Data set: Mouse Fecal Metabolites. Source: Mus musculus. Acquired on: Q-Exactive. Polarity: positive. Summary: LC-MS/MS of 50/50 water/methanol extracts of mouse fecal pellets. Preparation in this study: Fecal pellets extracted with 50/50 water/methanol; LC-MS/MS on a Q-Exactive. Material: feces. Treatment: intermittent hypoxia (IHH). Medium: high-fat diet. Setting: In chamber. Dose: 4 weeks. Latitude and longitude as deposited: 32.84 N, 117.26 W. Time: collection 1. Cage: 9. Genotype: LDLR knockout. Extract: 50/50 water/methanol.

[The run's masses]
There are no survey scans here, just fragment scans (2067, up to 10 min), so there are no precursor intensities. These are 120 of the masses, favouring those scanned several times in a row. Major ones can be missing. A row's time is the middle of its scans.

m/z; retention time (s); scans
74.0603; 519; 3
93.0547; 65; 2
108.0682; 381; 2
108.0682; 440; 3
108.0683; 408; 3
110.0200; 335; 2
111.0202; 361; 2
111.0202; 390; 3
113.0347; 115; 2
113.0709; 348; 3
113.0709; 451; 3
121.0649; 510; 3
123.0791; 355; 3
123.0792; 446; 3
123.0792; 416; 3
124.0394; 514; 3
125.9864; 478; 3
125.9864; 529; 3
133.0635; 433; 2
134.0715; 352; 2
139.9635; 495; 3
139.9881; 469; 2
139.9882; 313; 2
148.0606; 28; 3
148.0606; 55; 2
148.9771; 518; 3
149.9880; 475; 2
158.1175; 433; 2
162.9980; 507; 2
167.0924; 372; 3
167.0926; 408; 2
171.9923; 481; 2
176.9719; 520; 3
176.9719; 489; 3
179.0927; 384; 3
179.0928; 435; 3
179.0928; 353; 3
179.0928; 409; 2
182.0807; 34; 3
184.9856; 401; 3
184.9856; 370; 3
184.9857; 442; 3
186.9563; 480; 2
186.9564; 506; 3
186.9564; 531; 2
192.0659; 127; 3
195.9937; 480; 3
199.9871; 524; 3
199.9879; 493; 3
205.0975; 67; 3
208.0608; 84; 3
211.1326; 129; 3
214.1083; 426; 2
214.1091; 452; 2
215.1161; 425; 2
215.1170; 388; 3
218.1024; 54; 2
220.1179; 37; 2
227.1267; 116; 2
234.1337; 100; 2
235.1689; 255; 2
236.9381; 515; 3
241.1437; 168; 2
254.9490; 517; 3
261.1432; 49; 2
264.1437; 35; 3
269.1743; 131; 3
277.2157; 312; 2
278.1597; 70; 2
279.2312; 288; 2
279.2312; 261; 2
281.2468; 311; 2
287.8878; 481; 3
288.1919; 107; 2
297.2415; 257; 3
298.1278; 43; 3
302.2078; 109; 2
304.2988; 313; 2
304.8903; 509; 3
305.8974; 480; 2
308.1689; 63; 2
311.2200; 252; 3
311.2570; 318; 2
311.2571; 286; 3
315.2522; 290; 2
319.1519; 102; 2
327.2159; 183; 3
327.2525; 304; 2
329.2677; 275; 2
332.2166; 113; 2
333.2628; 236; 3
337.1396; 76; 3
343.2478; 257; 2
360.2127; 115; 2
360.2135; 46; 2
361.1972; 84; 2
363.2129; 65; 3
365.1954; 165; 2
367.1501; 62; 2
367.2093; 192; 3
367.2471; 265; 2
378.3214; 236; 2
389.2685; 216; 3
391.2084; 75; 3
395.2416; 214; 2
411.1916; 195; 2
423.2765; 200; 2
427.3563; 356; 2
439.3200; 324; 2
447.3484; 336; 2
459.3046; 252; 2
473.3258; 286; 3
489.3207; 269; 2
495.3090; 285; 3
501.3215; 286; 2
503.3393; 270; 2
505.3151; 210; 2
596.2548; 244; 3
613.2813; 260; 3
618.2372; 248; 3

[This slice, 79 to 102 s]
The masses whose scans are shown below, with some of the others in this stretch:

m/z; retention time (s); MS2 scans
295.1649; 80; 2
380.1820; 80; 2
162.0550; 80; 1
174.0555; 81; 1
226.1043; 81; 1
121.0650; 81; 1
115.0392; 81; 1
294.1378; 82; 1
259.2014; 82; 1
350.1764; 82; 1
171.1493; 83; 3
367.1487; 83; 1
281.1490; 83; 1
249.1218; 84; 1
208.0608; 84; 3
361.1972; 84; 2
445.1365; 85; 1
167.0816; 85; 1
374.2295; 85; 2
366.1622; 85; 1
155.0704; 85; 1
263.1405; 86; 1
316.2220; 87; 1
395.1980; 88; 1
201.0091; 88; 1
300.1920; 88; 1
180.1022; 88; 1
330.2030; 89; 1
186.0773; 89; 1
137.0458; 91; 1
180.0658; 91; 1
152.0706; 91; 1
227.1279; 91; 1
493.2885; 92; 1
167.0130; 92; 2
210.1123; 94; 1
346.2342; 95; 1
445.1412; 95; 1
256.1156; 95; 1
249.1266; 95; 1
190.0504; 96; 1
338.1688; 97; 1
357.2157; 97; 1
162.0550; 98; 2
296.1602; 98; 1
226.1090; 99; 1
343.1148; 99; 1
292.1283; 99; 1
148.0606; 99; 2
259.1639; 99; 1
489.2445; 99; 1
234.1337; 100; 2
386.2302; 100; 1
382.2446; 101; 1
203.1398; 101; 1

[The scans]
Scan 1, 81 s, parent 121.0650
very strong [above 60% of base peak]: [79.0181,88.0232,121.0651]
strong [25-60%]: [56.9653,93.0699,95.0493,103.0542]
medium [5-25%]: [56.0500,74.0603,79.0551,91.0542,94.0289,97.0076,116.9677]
The ion is C8H9O+. Confidence 0.98.
Peak formulas, by exact mass: 79.0181 C5H3O+ (C3H6 lost); 79.0551 C6H7+ (C2H2O lost); 91.0542 C7H7+ (CH2O lost); 93.0699 C7H9+ (CO lost); 95.0493 C6H7O+ (C2H2 lost); 103.0542 C8H7+ (H2O lost); 121.0651 C8H9O+ (precursor)

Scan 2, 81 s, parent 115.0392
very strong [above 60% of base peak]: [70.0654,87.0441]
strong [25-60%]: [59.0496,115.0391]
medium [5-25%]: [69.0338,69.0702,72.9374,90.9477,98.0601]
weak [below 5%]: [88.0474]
Precursor loses CO to 87.0441. By mass alone: 87.0441 C4H7O2+, 59.0496 C3H7O+. Formula: undetermined. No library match.

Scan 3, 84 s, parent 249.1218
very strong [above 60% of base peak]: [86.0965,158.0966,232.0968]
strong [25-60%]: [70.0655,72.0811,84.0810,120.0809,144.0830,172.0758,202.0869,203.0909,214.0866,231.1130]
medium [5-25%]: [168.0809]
The ion is C13H17N2O3+. Confidence 0.99.
Peak formulas, by exact mass: 70.0655 C4H8N+; 72.0811 C4H10N+; 84.0810 C5H10N+; 86.0965 C5H12N+; 120.0809 C8H10N+; 158.0966 C11H12N+ (C2H5NO3 lost); 168.0809 C12H10N+; 172.0758 C11H10NO+ (C2H7NO2 lost); 202.0869 C12H12NO2+ (CH5NO lost); 214.0866 C13H12NO2+ (H2O + NH3 lost); 231.1130 C13H15N2O2+ (H2O lost); 232.0968 C13H14NO3+ (NH3 lost)

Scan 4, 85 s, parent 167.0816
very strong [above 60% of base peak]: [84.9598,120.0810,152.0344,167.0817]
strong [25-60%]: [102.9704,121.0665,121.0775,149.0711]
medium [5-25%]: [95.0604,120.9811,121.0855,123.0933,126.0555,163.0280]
Likely formula C8H10N2O2 ([M+H]+, ion C8H11N2O2+).

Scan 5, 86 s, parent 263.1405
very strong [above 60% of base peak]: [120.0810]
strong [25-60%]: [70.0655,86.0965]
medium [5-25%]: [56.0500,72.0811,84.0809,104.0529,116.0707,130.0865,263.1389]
Tentatively Prolylyphenylalanine, O=C(O)C(Cc1ccccc1)NC(=O)C1CCCN1 or a related isomer (C14H18N2O3, [M+H]+). Confidence 0.68. Class: Carboxylic acids and derivatives.
Peak formulas, by exact mass: 56.0500 C3H6N+; 70.0655 C4H8N+; 72.0811 C4H10N+; 84.0809 C5H10N+; 86.0965 C5H12N+; 116.0707 C5H10NO2+; 120.0810 C8H10N+; 130.0865 C6H12NO2+; 263.1389 C14H19N2O3+ (precursor)

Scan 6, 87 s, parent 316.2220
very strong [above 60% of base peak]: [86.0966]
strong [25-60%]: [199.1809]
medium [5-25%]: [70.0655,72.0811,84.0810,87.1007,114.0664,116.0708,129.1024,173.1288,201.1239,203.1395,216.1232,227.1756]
Likely formula C15H29N3O4 ([M+H]+, ion C15H30N3O4+). Confidence 0.98.
Peak formulas, by exact mass: 70.0655 C4H8N+; 72.0811 C4H10N+; 84.0810 C5H10N+; 86.0966 C5H12N+; 114.0664 C4H8N3O+; 116.0708 C5H10NO2+; 129.1024 C6H13N2O+; 173.1288 C8H17N2O2+; 199.1809 C11H23N2O+; 201.1239 C9H17N2O3+; 203.1395 C9H19N2O3+; 216.1232 C10H18NO4+; 227.1756 C12H23N2O2+ (C3H7NO2 lost)

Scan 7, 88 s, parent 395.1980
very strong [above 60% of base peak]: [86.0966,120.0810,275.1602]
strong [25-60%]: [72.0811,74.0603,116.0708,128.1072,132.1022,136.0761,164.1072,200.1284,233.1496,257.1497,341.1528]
By mass alone: 120.0810 C8H10N+, 116.0708 C5H10NO2+, 86.0966 C5H12N+, 74.0603 C3H8NO+, 72.0811 C4H10N+. Possible markers: 120.0810 (phenylalanine immonium), 86.0966 (leucine or isoleucine immonium). Formula: undetermined. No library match.

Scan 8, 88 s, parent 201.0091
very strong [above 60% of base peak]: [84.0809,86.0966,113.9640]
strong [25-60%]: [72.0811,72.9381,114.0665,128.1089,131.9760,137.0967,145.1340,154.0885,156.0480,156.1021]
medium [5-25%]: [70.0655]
Likely inorganic or metal-containing ion. A better scan would help confirm this. Confidence 0.76.

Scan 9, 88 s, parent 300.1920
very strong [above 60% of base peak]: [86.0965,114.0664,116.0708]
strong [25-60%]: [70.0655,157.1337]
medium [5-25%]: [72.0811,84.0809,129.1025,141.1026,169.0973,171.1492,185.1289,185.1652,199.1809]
Likely formula C14H25N3O4 ([M+H]+, ion C14H26N3O4+). Confidence 0.98.
Peak formulas, by exact mass: 70.0655 C4H8N+; 72.0811 C4H10N+; 84.0809 C5H10N+; 86.0965 C5H12N+; 114.0664 C4H8N3O+; 116.0708 C5H10NO2+; 129.1025 C6H13N2O+; 141.1026 C7H13N2O+; 157.1337 C8H17N2O+; 169.0973 C8H13N2O2+; 171.1492 C9H19N2O+; 185.1289 C9H17N2O2+; 185.1652 C10H21N2O+; 199.1809 C11H23N2O+
Structure candidates for C14H25N3O4 [M+H]+, most likely first: Ala-Ile-Pro, CCC(C)C(NC(=O)C(C)N)C(=O)N1CCCC1C(=O)O (0.14); other (0.86)

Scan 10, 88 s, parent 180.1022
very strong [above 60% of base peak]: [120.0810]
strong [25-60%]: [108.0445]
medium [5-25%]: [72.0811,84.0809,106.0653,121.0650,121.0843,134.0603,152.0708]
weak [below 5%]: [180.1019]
Likely formula C10H13NO2 ([M+H]+, ion C10H14NO2+). Confidence 0.95.
Peak formulas, by exact mass: 72.0811 C4H10N+; 84.0809 C5H10N+ (C5H4O2 lost); 106.0653 C7H8N+ (C3H6O2 lost); 108.0445 C6H6NO+ (C4H8O lost); 120.0810 C8H10N+ (C2H4O2 lost); 121.0650 C8H9O+ (C2H5NO lost); 134.0603 C8H8NO+ (C2H6O lost); 152.0708 C8H10NO2+ (C2H4 lost); 180.1019 C10H14NO2+ (precursor)
Structure candidates for C10H13NO2 [M+H]+, most likely first: N-[4-(2-hydroxyethyl)phenyl]acetamide, CC(=O)Nc1ccc(CCO)cc1 (0.06); Methyl l-phenylalaninate, COC(=O)C(N)Cc1ccccc1 (0.04); other (0.90)

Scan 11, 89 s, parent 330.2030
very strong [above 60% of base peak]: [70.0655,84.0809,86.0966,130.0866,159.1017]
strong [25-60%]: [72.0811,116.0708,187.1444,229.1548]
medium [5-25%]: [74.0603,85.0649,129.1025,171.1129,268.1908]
Likely formula C15H27N3O5 ([M+H]+, ion C15H28N3O5+). Confidence 0.86.
Peak formulas, by exact mass: 70.0655 C4H8N+; 72.0811 C4H10N+; 74.0603 C3H8NO+; 84.0809 C5H10N+; 85.0649 C5H9O+; 86.0966 C5H12N+; 116.0708 C5H10NO2+; 129.1025 C6H13N2O+; 130.0866 C6H12NO2+; 159.1017 C8H15O3+; 171.1129 C8H15N2O2+; 187.1444 C9H19N2O2+; 229.1548 C11H21N2O3+

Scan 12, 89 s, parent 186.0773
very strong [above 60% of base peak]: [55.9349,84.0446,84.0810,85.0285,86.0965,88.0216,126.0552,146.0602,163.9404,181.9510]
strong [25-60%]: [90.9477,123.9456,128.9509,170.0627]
Best ion formula, uncertain: C8H12NO4+. Much of the strong signal is not assigned to this ion.

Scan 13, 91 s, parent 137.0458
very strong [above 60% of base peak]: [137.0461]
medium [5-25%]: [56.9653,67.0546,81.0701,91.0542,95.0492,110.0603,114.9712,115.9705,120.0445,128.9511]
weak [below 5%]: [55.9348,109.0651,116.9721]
Best ion formula, uncertain: C5H5N4O+. A better scan would help confirm this.

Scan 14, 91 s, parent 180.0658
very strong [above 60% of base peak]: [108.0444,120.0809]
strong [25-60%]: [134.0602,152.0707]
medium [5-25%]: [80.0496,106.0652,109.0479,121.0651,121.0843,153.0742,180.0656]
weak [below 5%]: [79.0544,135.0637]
The ion is C9H10NO3+. Confidence 0.99.
Peak formulas, by exact mass: 79.0544 C6H7+; 80.0496 C5H6N+; 106.0652 C7H8N+ (C2H2O3 lost); 108.0444 C6H6NO+ (C3H4O2 lost); 121.0651 C8H9O+ (CHNO2 lost); 134.0602 C8H8NO+ (CH2O2 lost); 152.0707 C8H10NO2+ (CO lost); 180.0656 C9H10NO3+ (precursor)
Structure candidates, most likely first: 2-[2-formyl-5-(hydroxymethyl)pyrrol-1-yl]propanoic acid, CC(C(=O)O)n1c(C=O)ccc1CO as [M+H-H2O]+ (in silico) (0.12); CC1C(=O)OCc2ccc(C=O)n21 as [M+H]+ (0.08); other (0.80)

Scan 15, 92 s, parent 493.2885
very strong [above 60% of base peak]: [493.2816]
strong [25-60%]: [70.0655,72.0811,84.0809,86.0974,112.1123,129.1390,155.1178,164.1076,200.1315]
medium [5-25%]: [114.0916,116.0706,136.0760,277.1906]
By mass alone: 129.1390 C7H17N2+, 116.0706 C5H10NO2+, 112.1123 C7H14N+, 86.0974 C5H12N+, 84.0809 C5H10N+, 72.0811 C4H10N+, 70.0655 C4H8N+. Possible markers: 86.0974 (leucine or isoleucine immonium), 84.0809 (lysine or pipecolate immonium), 70.0655 (proline immonium). Ranked ion formulas (unconfirmed): C21H41N4O9+, score 0.12. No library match.

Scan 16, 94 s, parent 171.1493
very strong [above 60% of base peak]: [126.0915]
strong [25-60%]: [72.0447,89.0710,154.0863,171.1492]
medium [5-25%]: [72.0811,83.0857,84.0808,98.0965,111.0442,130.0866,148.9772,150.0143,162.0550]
Best ion formula, uncertain: C9H19N2O+. Confidence 0.64.
Peak formulas, by exact mass: 72.0447 C3H6NO+ (C6H13N lost); 72.0811 C4H10N+ (C5H9NO lost); 83.0857 C6H11+ (C3H8N2O lost); 84.0808 C5H10N+ (C4H9NO lost); 89.0710 C3H9N2O+ (C6H10 lost); 98.0965 C6H12N+ (C3H7NO lost); 126.0915 C7H12NO+ (C2H7N lost); 171.1492 C9H19N2O+ (precursor)
Structure candidates for C9H18N2O [M+H]+, most likely first: 3-Cyclohexyl-1,1-dimethylurea, CN(C)C(=O)NC1CCCCC1 (0.11); other (0.89)

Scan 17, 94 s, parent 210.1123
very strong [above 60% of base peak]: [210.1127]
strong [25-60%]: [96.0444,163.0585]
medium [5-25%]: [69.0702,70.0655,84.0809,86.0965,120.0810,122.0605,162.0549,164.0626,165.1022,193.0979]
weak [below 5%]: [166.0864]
Best ion formula, uncertain: C11H16NO3+. Confidence 0.57.
Peak formulas, by exact mass: 69.0702 C5H9+; 70.0655 C4H8N+; 84.0809 C5H10N+; 86.0965 C5H12N+; 96.0444 C5H6NO+; 120.0810 C8H10N+ (C3H6O3 lost); 122.0605 C7H8NO+ (C4H8O2 lost); 162.0549 C9H8NO2+; 166.0864 C9H12NO2+ (C2H4O lost); 210.1127 C11H16NO3+ (precursor)

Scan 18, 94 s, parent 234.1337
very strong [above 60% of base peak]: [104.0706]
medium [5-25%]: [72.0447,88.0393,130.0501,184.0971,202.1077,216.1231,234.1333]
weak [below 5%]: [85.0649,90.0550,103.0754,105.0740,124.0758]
[M+H]+ of C10H19NO5; best candidate, uncertain: Methyl pantothenate, COC(=O)CCNC(=O)C(O)C(C)(C)CO. Confidence 0.65. Class: Carboxylic acids and derivatives.
Peak formulas, by exact mass: 72.0447 C3H6NO+; 85.0649 C5H9O+; 88.0393 C3H6NO2+; 90.0550 C3H8NO2+; 103.0754 C5H11O2+; 104.0706 C4H10NO2+; 124.0758 C7H10NO+; 130.0501 C5H8NO3+; 184.0971 C9H14NO3+; 202.1077 C9H16NO4+ (CH4O lost); 216.1231 C10H18NO4+ (H2O lost); 234.1333 C10H20NO5+ (precursor)
Structure candidates for C10H19NO5 [M+H]+, most likely first: Methyl pantothenate, COC(=O)CCNC(=O)C(O)C(C)(C)CO (0.65); other (0.35)

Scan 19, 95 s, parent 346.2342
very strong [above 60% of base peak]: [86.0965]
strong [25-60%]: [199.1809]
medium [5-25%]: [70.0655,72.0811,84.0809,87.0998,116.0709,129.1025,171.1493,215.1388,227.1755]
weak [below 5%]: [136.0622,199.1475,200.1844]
Tentatively Leu-Leu-Thr, CC(C)CC(N)C(=O)NC(CC(C)C)C(=O)NC(C(=O)O)C(C)O or a related isomer (C16H31N3O5, [M+H]+). Confidence 0.51.
Peak formulas, by exact mass: 70.0655 C4H8N+; 72.0811 C4H10N+; 84.0809 C5H10N+; 86.0965 C5H12N+; 116.0709 C5H10NO2+; 129.1025 C6H13N2O+; 171.1493 C9H19N2O+; 199.1475 C15H19+; 199.1809 C11H23N2O+; 215.1388 C10H19N2O3+; 227.1755 C12H23N2O2+

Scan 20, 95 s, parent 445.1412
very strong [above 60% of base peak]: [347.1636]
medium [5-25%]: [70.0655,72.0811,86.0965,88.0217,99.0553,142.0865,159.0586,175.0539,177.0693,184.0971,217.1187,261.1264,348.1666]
Likely formula C15H29N2O9PS ([M+H]+, ion C15H30N2O9PS+). Confidence 0.91.
Peak formulas, by exact mass: 70.0655 C4H8N+; 72.0811 C4H10N+; 86.0965 C5H12N+; 88.0217 C3H6NS+; 99.0553 C4H7N2O+; 142.0865 C7H12NO2+; 159.0586 C6H11N2OS+; 184.0971 C9H14NO3+; 347.1636 C15H27N2O5S+ (H3PO4 lost)

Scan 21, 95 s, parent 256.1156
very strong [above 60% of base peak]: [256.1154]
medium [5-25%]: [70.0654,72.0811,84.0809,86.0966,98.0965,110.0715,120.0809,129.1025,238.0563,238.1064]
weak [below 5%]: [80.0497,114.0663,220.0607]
Appears at about the same time as scan 18, and together they fit one molecule, C10H19NO5, as [M+H]+ there and [M+Na]+ here. The ion is then C10H19NNaO5+.
Peak formulas, by exact mass: 70.0654 C4H8N+; 72.0811 C4H10N+; 80.0497 C5H6N+; 84.0809 C5H10N+; 86.0966 C5H12N+; 98.0965 C6H12N+; 120.0809 C8H10N+; 238.1064 C10H17NNaO4+ (H2O lost); 256.1154 C10H19NNaO5+ (precursor)
Structure candidates for C10H19NO5 [M+Na]+, most likely first: Hopantenic acid, CC(C)(CO)C(O)C(=O)NCCCC(=O)O (0.45); other (0.55)

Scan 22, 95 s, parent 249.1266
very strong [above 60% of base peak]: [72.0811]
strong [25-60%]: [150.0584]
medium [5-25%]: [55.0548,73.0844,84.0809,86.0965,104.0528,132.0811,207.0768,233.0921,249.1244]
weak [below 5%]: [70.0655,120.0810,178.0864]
Likely formula C10H20N2O3S ([M+H]+, ion C10H21N2O3S+). Confidence 0.98. Class: Carboxylic acids and derivatives.
Peak formulas, by exact mass: 55.0548 C4H7+; 70.0655 C4H8N+; 72.0811 C4H10N+; 84.0809 C5H10N+; 86.0965 C5H12N+; 104.0528 C4H10NS+; 120.0810 C8H10N+; 132.0811 C9H10N+; 150.0584 C5H12NO2S+ (C5H9NO lost); 249.1244 C10H21N2O3S+ (precursor)

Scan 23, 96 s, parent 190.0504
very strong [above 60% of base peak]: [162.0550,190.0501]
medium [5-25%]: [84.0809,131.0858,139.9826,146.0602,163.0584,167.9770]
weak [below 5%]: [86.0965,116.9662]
Likely formula C10H7NO3 ([M+H]+, ion C10H8NO3+). A better scan would help confirm this. Confidence 0.91.
Peak formulas, by exact mass: 146.0602 C9H8NO+ (CO2 lost); 162.0550 C9H8NO2+ (CO lost); 190.0501 C10H8NO3+ (precursor)
Structure candidates for C10H7NO3 [M+H]+, most likely first: Kynurenic acid, O=C(O)c1cc(=O)c2ccccc2[nH]1 (0.06); 2,8b-dihydro-1aH-oxireno[2,3-a][3]benzazepine-3,4-dione, O=C1NC2OC2c2ccccc2C1=O (0.05); other (0.89)

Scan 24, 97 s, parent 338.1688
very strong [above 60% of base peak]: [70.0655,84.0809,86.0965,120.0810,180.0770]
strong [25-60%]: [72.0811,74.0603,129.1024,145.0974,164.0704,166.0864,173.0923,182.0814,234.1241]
Likely formula C16H23N3O5 ([M+H]+, ion C16H24N3O5+). A better scan would help confirm this. Confidence 0.81.
Peak formulas, by exact mass: 70.0655 C4H8N+; 72.0811 C4H10N+; 74.0603 C3H8NO+; 84.0809 C5H10N+; 86.0965 C5H12N+; 120.0810 C8H10N+; 129.1024 C6H13N2O+; 145.0974 C6H13N2O2+; 164.0704 C9H10NO2+; 166.0864 C9H12NO2+; 173.0923 C7H13N2O3+; 180.0770 C8H10N3O2+; 182.0814 C9H12NO3+; 234.1241 C12H16N3O2+

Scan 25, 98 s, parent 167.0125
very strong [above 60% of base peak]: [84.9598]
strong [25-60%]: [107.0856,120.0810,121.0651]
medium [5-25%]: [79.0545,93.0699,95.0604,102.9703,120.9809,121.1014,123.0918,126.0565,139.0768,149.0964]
Likely inorganic or metal-containing ion. A better scan would help confirm this. Confidence 0.78.

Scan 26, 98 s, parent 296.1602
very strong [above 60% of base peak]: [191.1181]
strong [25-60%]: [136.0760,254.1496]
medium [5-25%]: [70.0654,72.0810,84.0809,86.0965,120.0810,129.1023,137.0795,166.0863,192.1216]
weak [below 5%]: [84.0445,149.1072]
Likely formula C14H21N3O4 ([M+H]+, ion C14H22N3O4+). Confidence 0.71.
Peak formulas, by exact mass: 70.0654 C4H8N+; 72.0810 C4H10N+; 84.0445 C4H6NO+; 84.0809 C5H10N+; 86.0965 C5H12N+; 120.0810 C8H10N+; 129.1023 C6H13N2O+; 136.0760 C8H10NO+; 149.1072 C9H13N2+; 166.0863 C9H12NO2+; 191.1181 C11H15N2O+; 254.1496 C12H20N3O3+ (C2H2O lost)

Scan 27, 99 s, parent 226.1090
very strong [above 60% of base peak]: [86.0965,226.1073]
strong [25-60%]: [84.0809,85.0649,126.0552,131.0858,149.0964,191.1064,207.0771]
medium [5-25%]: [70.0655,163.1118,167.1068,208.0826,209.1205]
Best ion formula, uncertain: C11H16NO4+. A better scan would help confirm this. Confidence 0.59.
Peak formulas, by exact mass: 70.0655 C4H8N+; 84.0809 C5H10N+; 85.0649 C5H9O+; 86.0965 C5H12N+; 126.0552 C6H8NO2+; 131.0858 C10H11+ (CH5NO4 lost); 149.0964 C10H13O+ (CH3NO3 lost); 167.1068 C10H15O2+ (CHNO2 lost); 226.1073 C11H16NO4+ (precursor)

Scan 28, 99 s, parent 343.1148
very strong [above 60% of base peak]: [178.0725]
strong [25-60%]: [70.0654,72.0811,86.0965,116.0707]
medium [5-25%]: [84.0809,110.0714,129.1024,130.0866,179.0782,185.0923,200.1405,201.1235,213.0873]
By mass alone: 116.0707 C5H10NO2+, 86.0965 C5H12N+, 84.0809 C5H10N+, 72.0811 C4H10N+, 70.0654 C4H8N+. Possible markers: 86.0965 (leucine or isoleucine immonium), 84.0809 (lysine or pipecolate immonium), 70.0654 (proline immonium). Ranked ion formulas (unconfirmed): C14H19N2O8+, score 0.10. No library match.

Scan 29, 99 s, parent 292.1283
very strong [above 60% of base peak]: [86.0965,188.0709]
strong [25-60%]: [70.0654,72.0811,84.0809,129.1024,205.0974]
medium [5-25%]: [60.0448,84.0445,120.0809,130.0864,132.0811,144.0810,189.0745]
[M+H]+ of C14H17N3O4; probably NC(CO)C(=O)NC(Cc1c[nH]c2ccccc12)C(=O)O or a near isomer. Confidence 0.72. Class: Carboxylic acids and derivatives.
Peak formulas, by exact mass: 60.0448 C2H6NO+; 70.0654 C4H8N+; 72.0811 C4H10N+; 84.0445 C4H6NO+; 84.0809 C5H10N+; 86.0965 C5H12N+; 120.0809 C8H10N+; 129.1024 C6H13N2O+; 130.0864 C6H12NO2+; 132.0811 C9H10N+; 144.0810 C10H10N+; 188.0709 C11H10NO2+; 205.0974 C11H13N2O2+ (C3H5NO2 lost)

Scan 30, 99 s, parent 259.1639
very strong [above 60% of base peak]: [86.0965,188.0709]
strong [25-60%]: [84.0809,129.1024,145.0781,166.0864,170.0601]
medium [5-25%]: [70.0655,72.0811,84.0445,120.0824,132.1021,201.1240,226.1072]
By mass alone: 86.0965 C5H12N+, 84.0809 C5H10N+, 84.0445 C4H6NO+, 72.0811 C4H10N+, 70.0655 C4H8N+. Possible markers: 86.0965 (leucine or isoleucine immonium), 84.0809 (lysine or pipecolate immonium), 84.0445 (glutamate or glutamine fragment). Formula: undetermined. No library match.

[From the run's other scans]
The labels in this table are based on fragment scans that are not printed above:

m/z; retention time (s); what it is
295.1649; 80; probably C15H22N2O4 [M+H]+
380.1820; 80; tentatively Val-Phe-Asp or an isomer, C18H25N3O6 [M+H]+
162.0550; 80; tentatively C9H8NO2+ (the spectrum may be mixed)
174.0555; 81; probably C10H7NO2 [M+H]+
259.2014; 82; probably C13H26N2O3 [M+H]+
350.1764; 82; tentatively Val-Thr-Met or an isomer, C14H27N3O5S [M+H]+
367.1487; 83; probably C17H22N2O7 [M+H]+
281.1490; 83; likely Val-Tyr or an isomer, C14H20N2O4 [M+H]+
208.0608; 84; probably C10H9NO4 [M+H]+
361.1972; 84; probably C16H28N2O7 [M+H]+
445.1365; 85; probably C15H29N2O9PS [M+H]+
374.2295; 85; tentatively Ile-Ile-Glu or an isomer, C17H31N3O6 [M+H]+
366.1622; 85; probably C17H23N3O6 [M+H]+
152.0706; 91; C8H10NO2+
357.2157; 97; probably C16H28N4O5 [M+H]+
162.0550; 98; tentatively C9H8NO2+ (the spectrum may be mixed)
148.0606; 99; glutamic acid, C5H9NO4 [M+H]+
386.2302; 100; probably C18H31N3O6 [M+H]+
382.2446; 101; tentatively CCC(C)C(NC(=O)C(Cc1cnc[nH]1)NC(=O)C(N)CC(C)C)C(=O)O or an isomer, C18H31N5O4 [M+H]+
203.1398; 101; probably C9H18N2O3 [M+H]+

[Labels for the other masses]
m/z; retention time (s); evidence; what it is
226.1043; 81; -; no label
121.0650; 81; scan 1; C8H9O+
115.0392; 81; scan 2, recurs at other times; no label (perhaps background, or a peak's tail)
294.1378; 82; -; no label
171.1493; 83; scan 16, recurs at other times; tentatively C9H19N2O+ (perhaps background, or a peak's tail)
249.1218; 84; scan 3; C13H17N2O3+
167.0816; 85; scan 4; probably C8H10N2O2 [M+H]+
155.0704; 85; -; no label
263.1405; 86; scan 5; tentatively Prolylyphenylalanine or an isomer, C14H18N2O3 [M+H]+
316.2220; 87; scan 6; probably C15H29N3O4 [M+H]+
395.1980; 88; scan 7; no label
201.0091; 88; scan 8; probably an inorganic or metal-containing ion
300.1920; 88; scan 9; probably C14H25N3O4 [M+H]+
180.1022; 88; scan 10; probably C10H13NO2 [M+H]+
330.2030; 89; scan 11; probably C15H27N3O5 [M+H]+
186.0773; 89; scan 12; tentatively C8H12NO4+ (the spectrum may be mixed)
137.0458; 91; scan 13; tentatively C5H5N4O+
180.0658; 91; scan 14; C9H10NO3+
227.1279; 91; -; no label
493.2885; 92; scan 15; no label
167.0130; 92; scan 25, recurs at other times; probably an inorganic or metal-containing ion (perhaps background, or a peak's tail)
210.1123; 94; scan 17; tentatively C11H16NO3+
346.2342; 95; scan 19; tentatively Leu-Leu-Thr or an isomer, C16H31N3O5 [M+H]+
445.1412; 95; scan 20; probably C15H29N2O9PS [M+H]+
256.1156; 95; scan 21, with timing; probably [M+Na]+ of the molecule that gives 234.1337 (tentatively Methyl pantothenate)
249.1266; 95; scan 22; probably C10H20N2O3S [M+H]+
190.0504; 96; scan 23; probably C10H7NO3 [M+H]+
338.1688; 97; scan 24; probably C16H23N3O5 [M+H]+
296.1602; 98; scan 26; probably C14H21N3O4 [M+H]+
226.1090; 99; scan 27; tentatively C11H16NO4+
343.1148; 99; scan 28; no label
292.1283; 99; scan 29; likely NC(CO)C(=O)NC(Cc1c[nH]c2ccccc12)C(=O)O or an isomer, C14H17N3O4 [M+H]+
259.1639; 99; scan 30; no label
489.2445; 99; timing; probably [2M+Na]+ of the molecule that gives 234.1337 (tentatively Methyl pantothenate)
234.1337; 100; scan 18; tentatively Methyl pantothenate, C10H19NO5 [M+H]+

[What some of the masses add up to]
- At 100 s, 3 masses probably come from one molecule, tentatively Methyl pantothenate (C10H19NO5): 234.1337 [M+H]+, 256.1156 [M+Na]+ and 489.2445 [2M+Na]+.